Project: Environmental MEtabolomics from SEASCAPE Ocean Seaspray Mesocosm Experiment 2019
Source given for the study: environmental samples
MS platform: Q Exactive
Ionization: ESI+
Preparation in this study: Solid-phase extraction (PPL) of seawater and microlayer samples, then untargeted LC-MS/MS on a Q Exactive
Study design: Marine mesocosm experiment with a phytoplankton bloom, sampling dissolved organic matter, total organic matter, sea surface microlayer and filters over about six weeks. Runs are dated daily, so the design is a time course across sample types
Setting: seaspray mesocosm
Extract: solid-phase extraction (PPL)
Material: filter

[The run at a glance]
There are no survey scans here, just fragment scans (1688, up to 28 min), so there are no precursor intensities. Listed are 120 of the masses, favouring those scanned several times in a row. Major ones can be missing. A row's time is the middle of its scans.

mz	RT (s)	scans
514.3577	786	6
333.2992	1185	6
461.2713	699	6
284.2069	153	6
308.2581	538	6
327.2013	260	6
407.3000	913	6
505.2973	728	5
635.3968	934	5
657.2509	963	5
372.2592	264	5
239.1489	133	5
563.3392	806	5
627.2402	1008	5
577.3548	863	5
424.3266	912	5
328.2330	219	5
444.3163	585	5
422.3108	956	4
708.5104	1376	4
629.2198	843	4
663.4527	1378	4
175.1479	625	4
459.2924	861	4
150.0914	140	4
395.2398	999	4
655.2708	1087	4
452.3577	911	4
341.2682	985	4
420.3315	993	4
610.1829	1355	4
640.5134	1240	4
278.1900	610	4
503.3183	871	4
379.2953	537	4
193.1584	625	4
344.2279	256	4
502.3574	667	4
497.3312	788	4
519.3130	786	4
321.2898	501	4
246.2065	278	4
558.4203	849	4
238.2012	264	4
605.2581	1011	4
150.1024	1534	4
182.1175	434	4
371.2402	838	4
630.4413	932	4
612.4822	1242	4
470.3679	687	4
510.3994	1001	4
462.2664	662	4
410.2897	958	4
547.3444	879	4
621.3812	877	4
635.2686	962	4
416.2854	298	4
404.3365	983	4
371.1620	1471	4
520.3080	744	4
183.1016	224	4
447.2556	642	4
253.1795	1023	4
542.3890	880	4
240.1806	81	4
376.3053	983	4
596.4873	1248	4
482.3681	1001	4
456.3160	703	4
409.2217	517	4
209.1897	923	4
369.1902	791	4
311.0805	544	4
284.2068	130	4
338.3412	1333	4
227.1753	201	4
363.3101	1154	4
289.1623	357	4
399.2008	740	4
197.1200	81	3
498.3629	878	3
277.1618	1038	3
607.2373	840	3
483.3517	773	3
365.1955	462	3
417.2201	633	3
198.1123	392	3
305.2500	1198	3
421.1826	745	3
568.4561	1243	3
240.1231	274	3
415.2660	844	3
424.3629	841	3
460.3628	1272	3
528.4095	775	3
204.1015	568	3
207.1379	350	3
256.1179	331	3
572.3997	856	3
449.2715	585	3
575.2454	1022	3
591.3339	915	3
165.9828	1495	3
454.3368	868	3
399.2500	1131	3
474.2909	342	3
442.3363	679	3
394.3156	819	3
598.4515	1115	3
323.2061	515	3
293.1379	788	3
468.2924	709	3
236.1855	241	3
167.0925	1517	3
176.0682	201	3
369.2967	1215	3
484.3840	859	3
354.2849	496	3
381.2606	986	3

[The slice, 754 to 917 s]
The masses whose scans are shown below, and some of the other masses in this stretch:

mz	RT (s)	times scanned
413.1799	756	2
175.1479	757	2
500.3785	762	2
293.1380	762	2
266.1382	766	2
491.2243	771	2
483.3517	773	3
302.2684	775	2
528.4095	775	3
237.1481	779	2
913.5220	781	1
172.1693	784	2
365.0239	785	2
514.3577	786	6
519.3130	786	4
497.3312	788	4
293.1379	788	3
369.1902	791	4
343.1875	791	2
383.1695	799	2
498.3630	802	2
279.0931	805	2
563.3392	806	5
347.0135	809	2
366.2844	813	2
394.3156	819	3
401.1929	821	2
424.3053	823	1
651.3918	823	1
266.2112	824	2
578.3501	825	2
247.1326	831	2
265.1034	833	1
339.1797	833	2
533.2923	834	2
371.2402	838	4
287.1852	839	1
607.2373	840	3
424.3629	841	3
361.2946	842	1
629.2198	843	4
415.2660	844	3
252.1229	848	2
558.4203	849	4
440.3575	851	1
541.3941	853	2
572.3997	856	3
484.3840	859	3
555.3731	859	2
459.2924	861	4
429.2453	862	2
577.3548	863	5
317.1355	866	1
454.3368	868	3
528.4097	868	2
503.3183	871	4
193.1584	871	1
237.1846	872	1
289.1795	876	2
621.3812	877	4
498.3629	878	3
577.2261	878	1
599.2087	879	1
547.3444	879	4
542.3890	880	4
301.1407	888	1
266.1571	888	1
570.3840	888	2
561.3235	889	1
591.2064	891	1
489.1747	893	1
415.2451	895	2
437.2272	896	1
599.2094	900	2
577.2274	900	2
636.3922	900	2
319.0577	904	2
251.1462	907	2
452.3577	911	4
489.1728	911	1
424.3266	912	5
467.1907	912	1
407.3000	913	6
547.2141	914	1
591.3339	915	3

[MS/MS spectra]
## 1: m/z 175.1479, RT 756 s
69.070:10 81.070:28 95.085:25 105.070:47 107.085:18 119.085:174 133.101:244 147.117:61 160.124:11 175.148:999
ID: Composition C13H19+; not identified further. Estimated probability 1.00.
Peak assignments:
175.148: precursor
147.117: C11H15+
133.101: C10H13+
119.085: C9H11+
107.085: C8H11+
105.070: C8H9+
95.085: C7H11+
81.070: C6H9+
69.070: C5H9+

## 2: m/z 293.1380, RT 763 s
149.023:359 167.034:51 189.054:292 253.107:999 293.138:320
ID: Ion formula probably C16H21O5+. Estimated probability 0.78.
Peak assignments:
293.138: precursor
253.107: C13H17O5+
189.054: C11H9O3+
167.034: C8H7O4+
149.023: C8H5O3+

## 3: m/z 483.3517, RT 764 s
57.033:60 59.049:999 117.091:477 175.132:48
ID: Level 2: PPG (8) | C24H50O9 | [M+H]+ | CC(O)COC(C)COC(C)COC(C)COC(C)COC(C)COC(C)COC(C)CO. Belongs to Organooxygen compounds.
Peak assignments:
175.132: C9H19O3+
117.091: C6H13O2+
59.049: C3H7O+
57.033: C3H5O+

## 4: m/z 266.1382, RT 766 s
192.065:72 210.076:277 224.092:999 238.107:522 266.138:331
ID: Composition C14H20NO4+; not identified further. Estimated probability 0.99.
Peak assignments:
266.138: precursor
238.107: C12H16NO4+
224.092: C11H14NO4+
210.076: C10H12NO4+
192.065: C10H10NO3+

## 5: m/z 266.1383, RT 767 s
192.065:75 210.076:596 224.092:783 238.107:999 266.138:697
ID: Composition C14H20NO4+; not identified further. Estimated probability 0.99.
Peak assignments:
266.138: precursor
238.107: C12H16NO4+
224.092: C11H14NO4+
210.076: C10H12NO4+
192.065: C10H10NO3+

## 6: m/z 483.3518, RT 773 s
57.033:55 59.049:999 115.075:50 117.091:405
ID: PPG (8), C24H50O9, [M+H]+, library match (level 2). SMILES O(CC(C)OCC(C)O)C(C)COC(C)COC(C)COC(C)COC(C)COC(C)CO.
Peak assignments:
117.091: C6H13O2+
115.075: C6H11O2+
59.049: C3H7O+
57.033: C3H5O+

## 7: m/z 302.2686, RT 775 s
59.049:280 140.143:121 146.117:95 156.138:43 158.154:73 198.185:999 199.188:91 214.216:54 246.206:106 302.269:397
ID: Composition C17H36NO3+; not identified further. Estimated probability 0.93.
Peak assignments:
302.269: precursor
246.206: C13H28NO3+
214.216: C13H28NO+
198.185: C12H24NO+
158.154: C9H20NO+
156.138: C9H18NO+
146.117: C7H16NO2+
140.143: C9H18N+
59.049: C3H7O+

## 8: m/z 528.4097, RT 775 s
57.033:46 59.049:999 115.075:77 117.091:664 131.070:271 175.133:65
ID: Ion C26H58NO9+, likely [M+NH4]+ of C26H54O9; structure open. Estimated probability 0.94. Likely class: Organooxygen compounds.
Peak assignments:
175.133: C9H19O3+
131.070: C6H11O3+
117.091: C6H13O2+
115.075: C6H11O2+
59.049: C3H7O+
57.033: C3H5O+
Ranked candidates for C26H54O9 [M+NH4]+:
CCOC(C)COC(C)COC(C)COC(C)COC(C)COC(C)COC(C)COC(C)CO 0.35
CCOCC(C)OCC(C)OCC(C)OCC(C)OCC(C)OCC(C)OCC(C)OCC(C)O 0.19
other 0.46

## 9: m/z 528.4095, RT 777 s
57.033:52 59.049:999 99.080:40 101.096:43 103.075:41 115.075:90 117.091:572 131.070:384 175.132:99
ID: Ion C26H58NO9+, likely [M+NH4]+ of C26H54O9; structure open. Estimated probability 0.93. Likely class: Organooxygen compounds.
Peak assignments:
175.132: C9H19O3+
131.070: C6H11O3+
117.091: C6H13O2+
115.075: C6H11O2+
103.075: C5H11O2+
101.096: C6H13O+
99.080: C6H11O+
59.049: C3H7O+
57.033: C3H5O+
Ranked candidates for C26H54O9 [M+NH4]+:
CCOC(C)COC(C)COC(C)COC(C)COC(C)COC(C)COC(C)COC(C)CO 0.35
CCOCC(C)OCC(C)OCC(C)OCC(C)OCC(C)OCC(C)OCC(C)OCC(C)O 0.19
other 0.46

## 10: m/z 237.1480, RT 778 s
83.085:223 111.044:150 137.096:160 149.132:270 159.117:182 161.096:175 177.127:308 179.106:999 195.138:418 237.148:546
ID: Ion C14H21O3+, likely [M+H]+ of C14H20O3; structure open. Estimated probability 0.78.
Peak assignments:
237.148: precursor
195.138: C12H19O2+
179.106: C11H15O2+
177.127: C12H17O+
161.096: C11H13O+
159.117: C12H15+
149.132: C11H17+
137.096: C9H13O+
111.044: C6H7O2+
83.085: C6H11+

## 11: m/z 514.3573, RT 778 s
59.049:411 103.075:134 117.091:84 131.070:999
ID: Ion C24H52NO10+, likely [M+NH4]+ of C24H48O10; structure open. Estimated probability 0.98.
Peak assignments:
131.070: C6H11O3+
117.091: C6H13O2+
103.075: C5H11O2+
59.049: C3H7O+
Ranked candidates for C24H48O10 [M+NH4]+:
CC(O)COC(C)COC(C)COC(C)COC(C)COC(C)COC(C)COC(C)C(=O)O (in silico) 0.16
CC(O)COC(C)COC(C)COC(C)C(=O)OC(C)COC(C)COC(C)COC(C)CO 0.08
CC(O)COC(C)COC(C)COC(C)COC(C)COC(C)COC(C)COCCC(=O)O 0.04
other 0.72

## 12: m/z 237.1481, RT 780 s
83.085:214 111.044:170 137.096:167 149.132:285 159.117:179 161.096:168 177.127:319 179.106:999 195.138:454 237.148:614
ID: Composition C14H21O3+; not identified further. Estimated probability 1.00.
Peak assignments:
237.148: precursor
195.138: C12H19O2+
179.106: C11H15O2+
177.127: C12H17O+
161.096: C11H13O+
159.117: C12H15+
149.132: C11H17+
137.096: C9H13O+
111.044: C6H7O2+
83.085: C6H11+

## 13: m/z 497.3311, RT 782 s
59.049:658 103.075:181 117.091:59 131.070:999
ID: Appears at about the same time as scan 11, and the two masses fit one molecule, C24H48O10, as [M+NH4]+ there and [M+H]+ here. So this ion is probably C24H49O10+.
Peak assignments:
131.070: C6H11O3+
117.091: C6H13O2+
103.075: C5H11O2+
59.049: C3H7O+

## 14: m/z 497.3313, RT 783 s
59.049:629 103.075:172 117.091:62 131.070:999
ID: Comes out with scan 11, and the two masses fit one molecule, C24H48O10, as [M+NH4]+ there and [M+H]+ here. That would make the ion C24H49O10+.
Peak assignments:
131.070: C6H11O3+
117.091: C6H13O2+
103.075: C5H11O2+
59.049: C3H7O+

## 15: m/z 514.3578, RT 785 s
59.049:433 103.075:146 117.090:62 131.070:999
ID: Ion C24H52NO10+, likely [M+NH4]+ of C24H48O10; structure open. Estimated probability 0.98.
Peak assignments:
131.070: C6H11O3+
117.090: C6H13O2+
103.075: C5H11O2+
59.049: C3H7O+
Ranked candidates for C24H48O10 [M+NH4]+:
CC(O)COC(C)COC(C)COC(C)COC(C)COC(C)COC(C)COC(C)C(=O)O (in silico) 0.16
CC(O)COC(C)COC(C)COC(C)C(=O)OC(C)COC(C)COC(C)COC(C)CO 0.08
CC(O)COC(C)COC(C)COC(C)COC(C)COC(C)COC(C)COCCC(=O)O 0.04
other 0.72

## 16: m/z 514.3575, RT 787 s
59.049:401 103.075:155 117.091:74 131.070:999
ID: Ion C24H52NO10+, likely [M+NH4]+ of C24H48O10; structure open. Estimated probability 0.97.
Peak assignments:
131.070: C6H11O3+
117.091: C6H13O2+
103.075: C5H11O2+
59.049: C3H7O+
Ranked candidates for C24H48O10 [M+NH4]+:
CC(O)COC(C)COC(C)COC(C)COC(C)COC(C)COC(C)COC(C)C(=O)O (in silico) 0.16
CC(O)COC(C)COC(C)COC(C)C(=O)OC(C)COC(C)COC(C)COC(C)CO 0.08
CC(O)COC(C)COC(C)COC(C)COC(C)COC(C)COC(C)COCCC(=O)O 0.04
other 0.72

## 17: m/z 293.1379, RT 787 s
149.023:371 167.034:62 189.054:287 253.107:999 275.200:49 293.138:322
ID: Ion formula probably C16H21O5+. Estimated probability 0.78.
Peak assignments:
293.138: precursor
253.107: C13H17O5+
189.054: C11H9O3+
167.034: C8H7O4+
149.023: C8H5O3+

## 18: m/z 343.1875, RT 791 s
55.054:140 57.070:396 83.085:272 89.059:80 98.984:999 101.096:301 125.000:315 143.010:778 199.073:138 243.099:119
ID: Ion C14H32O7P+, likely [M+H]+ of C14H31O7P; structure open. Estimated probability 0.97.
Peak assignments:
243.099: C8H20O6P+
199.073: C6H16O5P+
143.010: C2H8O5P+
125.000: C2H6O4P+
101.096: C6H13O+
98.984: H4O4P+
89.059: C4H9O2+
83.085: C6H11+
57.070: C4H9+
55.054: C4H7+

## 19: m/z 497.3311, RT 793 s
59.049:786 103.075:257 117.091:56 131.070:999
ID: This mass peaks at the same time as that of scan 11, and the two masses fit one molecule, C24H48O10, as [M+NH4]+ there and [M+H]+ here. That would make the ion C24H49O10+.
Peak assignments:
131.070: C6H11O3+
117.091: C6H13O2+
103.075: C5H11O2+
59.049: C3H7O+

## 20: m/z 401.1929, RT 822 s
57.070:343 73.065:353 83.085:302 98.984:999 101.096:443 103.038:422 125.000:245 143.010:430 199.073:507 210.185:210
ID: Ion C16H34O9P+, likely [M+H]+ of C16H33O9P; structure open. Estimated probability 0.95. Likely class: Organic phosphoric acids and derivatives.
Peak assignments:
199.073: C6H16O5P+
143.010: C2H8O5P+
125.000: C2H6O4P+
103.038: C4H7O3+
101.096: C6H13O+
98.984: H4O4P+
83.085: C6H11+
73.065: C4H9O+
57.070: C4H9+
Ranked candidates for C16H33O9P [M+H]+:
CCCCOCCOP(=O)(OCCOCCCC)OCCOCC(=O)O (in silico) 0.19
other 0.81

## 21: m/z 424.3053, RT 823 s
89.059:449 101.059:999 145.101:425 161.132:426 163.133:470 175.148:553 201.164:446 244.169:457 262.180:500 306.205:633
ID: Composition C24H42NO5+; not identified further. Estimated probability 0.98.
Peak assignments:
306.205: C18H28NO3+
262.180: C16H24NO2+
201.164: C15H21+
175.148: C13H19+
163.133: C8H19O3+
161.132: C12H17+
145.101: C11H13+
101.059: C5H9O2+

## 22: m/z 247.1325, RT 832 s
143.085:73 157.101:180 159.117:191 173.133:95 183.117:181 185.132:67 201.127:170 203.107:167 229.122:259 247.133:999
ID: Composition C15H19O3+; not identified further. Estimated probability 1.00. Likely class: Prenol lipids.
Peak assignments:
247.133: precursor
229.122: C15H17O2+
203.107: C13H15O2+
201.127: C14H17O+
185.132: C14H17+
183.117: C14H15+
173.133: C13H17+
159.117: C12H15+
157.101: C12H13+
143.085: C11H11+

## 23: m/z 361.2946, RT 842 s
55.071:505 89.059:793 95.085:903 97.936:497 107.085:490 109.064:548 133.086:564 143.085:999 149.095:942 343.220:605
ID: Ion formula probably C20H41O5+. Estimated probability 0.64.
Peak assignments:
149.095: C10H13O+
143.085: C11H11+
109.064: C7H9O+
107.085: C8H11+
95.085: C7H11+
Ranked candidates for C20H40O5 [M+H]+:
2-decyl-1,4,7,10,13-pentaoxacyclopentadecane, CCCCCCCCCCC1COCCOCCOCCOCCO1 0.14
2-[2-(2-hydroxyethoxy)ethoxy]ethyl tetradecanoate, CCCCCCCCCCCCCC(=O)OCCOCCOCCO 0.05
other 0.81

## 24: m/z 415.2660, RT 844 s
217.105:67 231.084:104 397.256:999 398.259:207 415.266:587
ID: Ion C20H40NaO7+, likely [M+Na]+ of C20H40O7; structure open. Estimated probability 0.99.
Peak assignments:
415.266: precursor
397.256: C20H38NaO6+
231.084: C8H16NaO6+
217.105: C8H18NaO5+

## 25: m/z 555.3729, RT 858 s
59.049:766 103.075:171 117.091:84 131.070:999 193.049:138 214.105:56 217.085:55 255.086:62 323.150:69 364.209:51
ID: Ion C27H55O11+, likely [M+H]+ of C27H54O11; structure open. Estimated probability 0.81.
Peak assignments:
255.086: C12H15O6+
217.085: C13H13O3+
193.049: C10H9O4+
131.070: C6H11O3+
117.091: C6H13O2+
103.075: C5H11O2+
59.049: C3H7O+
Ranked candidates for C27H54O11 [M+H]+:
CC(O)COC(C)COC(C)COC(C)COC(C)COC(C)COC(C)COC(C)COC(C)C(=O)O (in silico) 0.13
CC(O)COC(C)COC(C)COC(C)COC(C)COC(C)COC(C)COC(C)COCCC(=O)O 0.08
CC(O)COC(C)COC(C)COC(C)C(=O)OC(C)COC(C)COC(C)COC(C)COC(C)CO 0.06
other 0.73

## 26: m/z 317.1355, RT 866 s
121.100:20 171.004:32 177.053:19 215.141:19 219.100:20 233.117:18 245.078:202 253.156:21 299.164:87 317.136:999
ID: Composition C16H22NaO5+; not identified further. Estimated probability 0.91.
Peak assignments:
317.136: precursor
245.078: C12H14NaO4+
233.117: C14H17O3+
219.100: C13H15O3+
215.141: C13H20NaO+
177.053: C10H9O3+
121.100: C9H13+

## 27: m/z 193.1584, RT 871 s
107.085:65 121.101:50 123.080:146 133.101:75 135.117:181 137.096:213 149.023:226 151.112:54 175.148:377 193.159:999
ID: Ion C13H21O+, likely [M+H]+ of C13H20O; structure open. Estimated probability 0.80.
Peak assignments:
193.159: precursor
175.148: C13H19+
151.112: C10H15O+
137.096: C9H13O+
135.117: C10H15+
133.101: C10H13+
123.080: C8H11O+
121.101: C9H13+
107.085: C8H11+
Ranked candidates for C13H20O [M+H]+:
beta-ionone, CC(=O)C=CC1=C(C)CCCC1(C)C 0.26
other 0.74

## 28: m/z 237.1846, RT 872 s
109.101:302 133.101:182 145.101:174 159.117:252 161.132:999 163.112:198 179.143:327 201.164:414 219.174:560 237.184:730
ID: Composition C15H25O2+; not identified further. Estimated probability 1.00.
Peak assignments:
237.184: precursor
219.174: C15H23O+
201.164: C15H21+
179.143: C12H19O+
163.112: C11H15O+
161.132: C12H17+
159.117: C12H15+
133.101: C10H13+
109.101: C8H13+

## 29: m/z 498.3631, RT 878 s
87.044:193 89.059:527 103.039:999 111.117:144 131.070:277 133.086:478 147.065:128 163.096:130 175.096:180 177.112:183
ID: Ion C24H52NO9+, likely [M+NH4]+ of C24H48O9; structure open. Estimated probability 0.98.
Peak assignments:
177.112: C8H17O4+
175.096: C8H15O4+
163.096: C7H15O4+
147.065: C6H11O4+
133.086: C6H13O3+
131.070: C6H11O3+
111.117: C8H15+
103.039: C4H7O3+
89.059: C4H9O2+
87.044: C4H7O2+
Ranked candidates for C24H48O9 [M+NH4]+:
O=C(COCCOCCOCCOCCOCCO)OCCCCCCCCCCCCO (in silico) 0.11
other 0.89

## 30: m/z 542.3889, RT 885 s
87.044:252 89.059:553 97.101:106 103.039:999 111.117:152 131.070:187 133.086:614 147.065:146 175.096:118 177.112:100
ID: Ion C26H56NO10+, likely [M+NH4]+ of C26H52O10; structure open. Estimated probability 0.97.
Peak assignments:
177.112: C8H17O4+
175.096: C8H15O4+
147.065: C6H11O4+
133.086: C6H13O3+
131.070: C6H11O3+
111.117: C8H15+
103.039: C4H7O3+
97.101: C7H13+
89.059: C4H9O2+
87.044: C4H7O2+

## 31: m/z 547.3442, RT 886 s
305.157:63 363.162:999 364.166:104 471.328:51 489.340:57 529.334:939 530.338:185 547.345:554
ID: Elutes with scan 30, and the two masses fit one molecule, C26H52O10, as [M+NH4]+ there and [M+Na]+ here. The ion is then C26H52NaO10+.
Peak assignments:
547.345: precursor
529.334: C26H50NaO9+
471.328: C24H48NaO7+
363.162: C14H28NaO9+
305.157: C12H26NaO7+

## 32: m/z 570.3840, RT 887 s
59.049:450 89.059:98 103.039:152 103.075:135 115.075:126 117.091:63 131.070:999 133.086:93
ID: Ion formula probably C27H56NO11+. Estimated probability 0.76.
Peak assignments:
133.086: C6H13O3+
131.070: C6H11O3+
117.091: C6H13O2+
115.075: C6H11O2+
103.075: C5H11O2+
103.039: C4H7O3+
89.059: C4H9O2+
59.049: C3H7O+

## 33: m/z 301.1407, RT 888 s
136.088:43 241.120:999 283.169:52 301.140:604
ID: Ion C16H22NaO4+, likely [M+Na]+ of C16H22O4; structure open. Estimated probability 0.99.
Peak assignments:
301.140: precursor
241.120: C14H18NaO2+

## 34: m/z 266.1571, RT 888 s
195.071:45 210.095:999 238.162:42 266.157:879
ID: Ion C15H24NOS+, likely [M+H]+ of C15H23NOS; structure open. Estimated probability 0.91.
Peak assignments:
266.157: precursor
238.162: C14H24NS+
210.095: C11H16NOS+

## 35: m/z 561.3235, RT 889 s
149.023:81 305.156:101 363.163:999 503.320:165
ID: No annotation.

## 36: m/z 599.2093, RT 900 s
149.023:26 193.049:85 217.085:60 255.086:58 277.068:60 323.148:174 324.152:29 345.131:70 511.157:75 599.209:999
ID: Ion C29H36NaO12+, likely [M+Na]+ of C29H36O12; structure open. Estimated probability 0.94.
Peak assignments:
599.209: precursor
511.157: C25H28NaO10+
345.131: C17H22NaO6+
323.148: C17H23O6+
277.068: C12H14NaO6+
255.086: C12H15O6+
217.085: C13H13O3+
193.049: C10H9O4+
149.023: C8H5O3+
Ranked candidates for C29H36O12 [M+Na]+:
CC(C)(COC(=O)c1ccc(C(=O)OCCOCCO)cc1)COC(=O)c1ccc(C(=O)OCCOCCO)cc1 (in silico) 0.16
other 0.84

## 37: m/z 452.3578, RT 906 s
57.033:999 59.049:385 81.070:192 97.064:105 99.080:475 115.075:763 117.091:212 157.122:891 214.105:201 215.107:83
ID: Ion C23H50NO7+, likely [M+NH4]+ of C23H46O7; structure open. Estimated probability 0.92. Likely class: Organooxygen compounds.
Peak assignments:
157.122: C9H17O2+
117.091: C6H13O2+
115.075: C6H11O2+
99.080: C6H11O+
97.064: C6H9O+
81.070: C6H9+
59.049: C3H7O+
57.033: C3H5O+

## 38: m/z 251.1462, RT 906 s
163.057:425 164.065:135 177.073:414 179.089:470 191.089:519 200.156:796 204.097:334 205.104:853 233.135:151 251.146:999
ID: Ion formula probably C15H23OS+. Estimated probability 0.87.
Peak assignments:
251.146: precursor
233.135: C15H21S+
205.104: C13H17S+
204.097: C13H16S+•
200.156: C15H20+•
191.089: C12H15S+
179.089: C11H15S+
177.073: C11H13S+
164.065: C10H12S+•
163.057: C10H11S+

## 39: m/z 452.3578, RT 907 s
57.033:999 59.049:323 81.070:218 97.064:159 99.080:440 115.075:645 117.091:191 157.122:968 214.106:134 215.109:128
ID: Ion C23H50NO7+, likely [M+NH4]+ of C23H46O7; structure open. Estimated probability 0.91. Likely class: Organooxygen compounds.
Peak assignments:
157.122: C9H17O2+
117.091: C6H13O2+
115.075: C6H11O2+
99.080: C6H11O+
97.064: C6H9O+
81.070: C6H9+
59.049: C3H7O+
57.033: C3H5O+

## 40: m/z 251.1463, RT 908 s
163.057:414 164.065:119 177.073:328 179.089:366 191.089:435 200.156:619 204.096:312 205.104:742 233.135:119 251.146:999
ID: Ion formula probably C15H23OS+. Estimated probability 0.87.
Peak assignments:
251.146: precursor
233.135: C15H21S+
205.104: C13H17S+
204.096: C13H16S+•
200.156: C15H20+•
191.089: C12H15S+
179.089: C11H15S+
177.073: C11H13S+
164.065: C10H12S+•
163.057: C10H11S+

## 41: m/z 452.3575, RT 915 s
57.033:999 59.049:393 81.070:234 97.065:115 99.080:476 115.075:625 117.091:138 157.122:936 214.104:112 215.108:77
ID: Ion C23H50NO7+, likely [M+NH4]+ of C23H46O7; structure open. Estimated probability 0.92. Likely class: Organooxygen compounds.
Peak assignments:
157.122: C9H17O2+
117.091: C6H13O2+
115.075: C6H11O2+
99.080: C6H11O+
97.065: C6H9O+
81.070: C6H9+
59.049: C3H7O+
57.033: C3H5O+

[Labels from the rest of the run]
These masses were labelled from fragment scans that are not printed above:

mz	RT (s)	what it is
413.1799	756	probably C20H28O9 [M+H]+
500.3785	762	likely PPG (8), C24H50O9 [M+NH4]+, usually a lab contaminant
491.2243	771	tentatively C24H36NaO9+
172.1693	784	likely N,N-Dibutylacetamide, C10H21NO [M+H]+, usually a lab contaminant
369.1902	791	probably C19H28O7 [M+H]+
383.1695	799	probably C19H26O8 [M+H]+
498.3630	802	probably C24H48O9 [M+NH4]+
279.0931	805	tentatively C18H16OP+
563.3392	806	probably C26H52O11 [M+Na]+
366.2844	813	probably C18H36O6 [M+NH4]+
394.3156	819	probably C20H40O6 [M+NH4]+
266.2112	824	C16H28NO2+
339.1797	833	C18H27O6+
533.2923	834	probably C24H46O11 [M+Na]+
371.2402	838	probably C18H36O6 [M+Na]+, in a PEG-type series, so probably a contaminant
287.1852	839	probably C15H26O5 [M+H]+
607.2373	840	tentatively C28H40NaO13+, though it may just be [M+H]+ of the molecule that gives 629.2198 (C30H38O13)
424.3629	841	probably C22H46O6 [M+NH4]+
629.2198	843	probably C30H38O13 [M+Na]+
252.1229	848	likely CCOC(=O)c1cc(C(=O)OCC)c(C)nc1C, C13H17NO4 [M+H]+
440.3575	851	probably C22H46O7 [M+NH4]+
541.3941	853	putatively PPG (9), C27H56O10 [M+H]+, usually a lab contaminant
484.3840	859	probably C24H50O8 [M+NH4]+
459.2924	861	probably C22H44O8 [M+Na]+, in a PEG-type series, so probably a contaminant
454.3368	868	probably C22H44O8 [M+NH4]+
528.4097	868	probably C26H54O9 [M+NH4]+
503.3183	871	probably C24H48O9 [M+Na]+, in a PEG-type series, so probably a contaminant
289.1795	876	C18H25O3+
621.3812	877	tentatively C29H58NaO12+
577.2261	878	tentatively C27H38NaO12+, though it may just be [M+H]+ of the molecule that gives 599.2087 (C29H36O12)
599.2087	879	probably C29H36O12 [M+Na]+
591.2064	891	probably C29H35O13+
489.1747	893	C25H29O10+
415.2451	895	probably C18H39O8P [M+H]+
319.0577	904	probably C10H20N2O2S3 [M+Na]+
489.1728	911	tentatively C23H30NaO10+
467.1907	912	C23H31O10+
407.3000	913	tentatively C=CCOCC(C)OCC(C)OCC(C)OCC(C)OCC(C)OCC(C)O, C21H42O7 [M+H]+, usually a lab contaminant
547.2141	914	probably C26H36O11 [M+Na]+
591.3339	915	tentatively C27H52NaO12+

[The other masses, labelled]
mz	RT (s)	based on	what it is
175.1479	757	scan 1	C13H19+
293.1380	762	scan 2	tentatively C16H21O5+
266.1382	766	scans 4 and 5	C14H20NO4+
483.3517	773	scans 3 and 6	putatively PPG (8), C24H50O9 [M+H]+, usually a lab contaminant
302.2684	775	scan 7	C17H36NO3+
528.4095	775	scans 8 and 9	probably C26H54O9 [M+NH4]+
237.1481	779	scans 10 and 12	probably C14H20O3 [M+H]+
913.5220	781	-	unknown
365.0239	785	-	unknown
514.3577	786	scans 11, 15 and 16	probably C24H48O10 [M+NH4]+
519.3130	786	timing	probably [M+Na]+ of the molecule that gives 514.3577 (C24H48O10)
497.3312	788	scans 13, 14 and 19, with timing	probably [M+H]+ of the molecule that gives 514.3577 (C24H48O10)
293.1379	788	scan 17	tentatively C16H21O5+
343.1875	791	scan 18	probably C14H31O7P [M+H]+
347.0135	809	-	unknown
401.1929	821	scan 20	probably C16H33O9P [M+H]+
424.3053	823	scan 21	C24H42NO5+
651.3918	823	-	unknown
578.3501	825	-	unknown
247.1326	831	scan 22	C15H19O3+
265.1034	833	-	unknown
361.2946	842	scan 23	tentatively C20H41O5+
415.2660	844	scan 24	probably C20H40O7 [M+Na]+, in a PEG-type series, so probably a contaminant
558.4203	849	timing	probably [M+NH4]+ of the molecule that gives 541.3941 (putatively PPG (9)), usually a lab contaminant
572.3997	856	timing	probably [M+NH4]+ of the molecule that gives 555.3731 (C27H54O11)
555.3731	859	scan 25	probably C27H54O11 [M+H]+
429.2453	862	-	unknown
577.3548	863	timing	probably [M+Na]+ of the molecule that gives 555.3731 (C27H54O11)
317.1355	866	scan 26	C16H22NaO5+
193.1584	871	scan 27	probably C13H20O [M+H]+
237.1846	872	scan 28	C15H25O2+
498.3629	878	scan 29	probably C24H48O9 [M+NH4]+
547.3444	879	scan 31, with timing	probably [M+Na]+ of the molecule that gives 542.3890 (C26H52O10)
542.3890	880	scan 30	probably C26H52O10 [M+NH4]+
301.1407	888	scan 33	probably C16H22O4 [M+Na]+
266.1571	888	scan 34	probably C15H23NOS [M+H]+
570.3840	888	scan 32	tentatively C27H56NO11+
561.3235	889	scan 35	unknown
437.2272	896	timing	probably [M+Na]+ of the molecule that gives 415.2451 (C18H39O8P)
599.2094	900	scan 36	probably C29H36O12 [M+Na]+
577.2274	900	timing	probably [M+H]+ of the molecule that gives 599.2094 (C29H36O12)
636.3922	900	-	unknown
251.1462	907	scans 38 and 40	tentatively C15H23OS+
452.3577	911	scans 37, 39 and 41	probably C23H46O7 [M+NH4]+
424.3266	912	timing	probably [M+NH4]+ of the molecule that gives 407.3000 (tentatively C=CCOCC(C)OCC(C)OCC(C)OCC(C)OCC(C)OCC(C)O), usually a lab contaminant

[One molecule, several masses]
- At 786 s, 3 masses probably come from one molecule, C24H48O10: 514.3577 [M+NH4]+, 497.3312 [M+H]+ and 519.3130 [M+Na]+.
- At 853 s, 2 masses probably come from one molecule, putatively PPG (9) (C27H56O10), usually a lab contaminant: 541.3941 [M+H]+ and 558.4203 [M+NH4]+.
- At 859 s, 3 masses probably come from one molecule, C27H54O11: 555.3731 [M+H]+, 577.3548 [M+Na]+ and 572.3997 [M+NH4]+.
- At 880 s, 2 masses probably come from one molecule, C26H52O10: 542.3890 [M+NH4]+ and 547.3444 [M+Na]+.
- At 895 s, 2 masses probably come from one molecule, C18H39O8P: 415.2451 [M+H]+ and 437.2272 [M+Na]+.
- At 900 s, 2 masses probably come from one molecule, C29H36O12: 599.2094 [M+Na]+ and 577.2274 [M+H]+.
- At 913 s, 2 masses probably come from one molecule, tentatively C=CCOCC(C)OCC(C)OCC(C)OCC(C)OCC(C)OCC(C)O (C21H42O7), usually a lab contaminant: 407.3000 [M+H]+ and 424.3266 [M+NH4]+.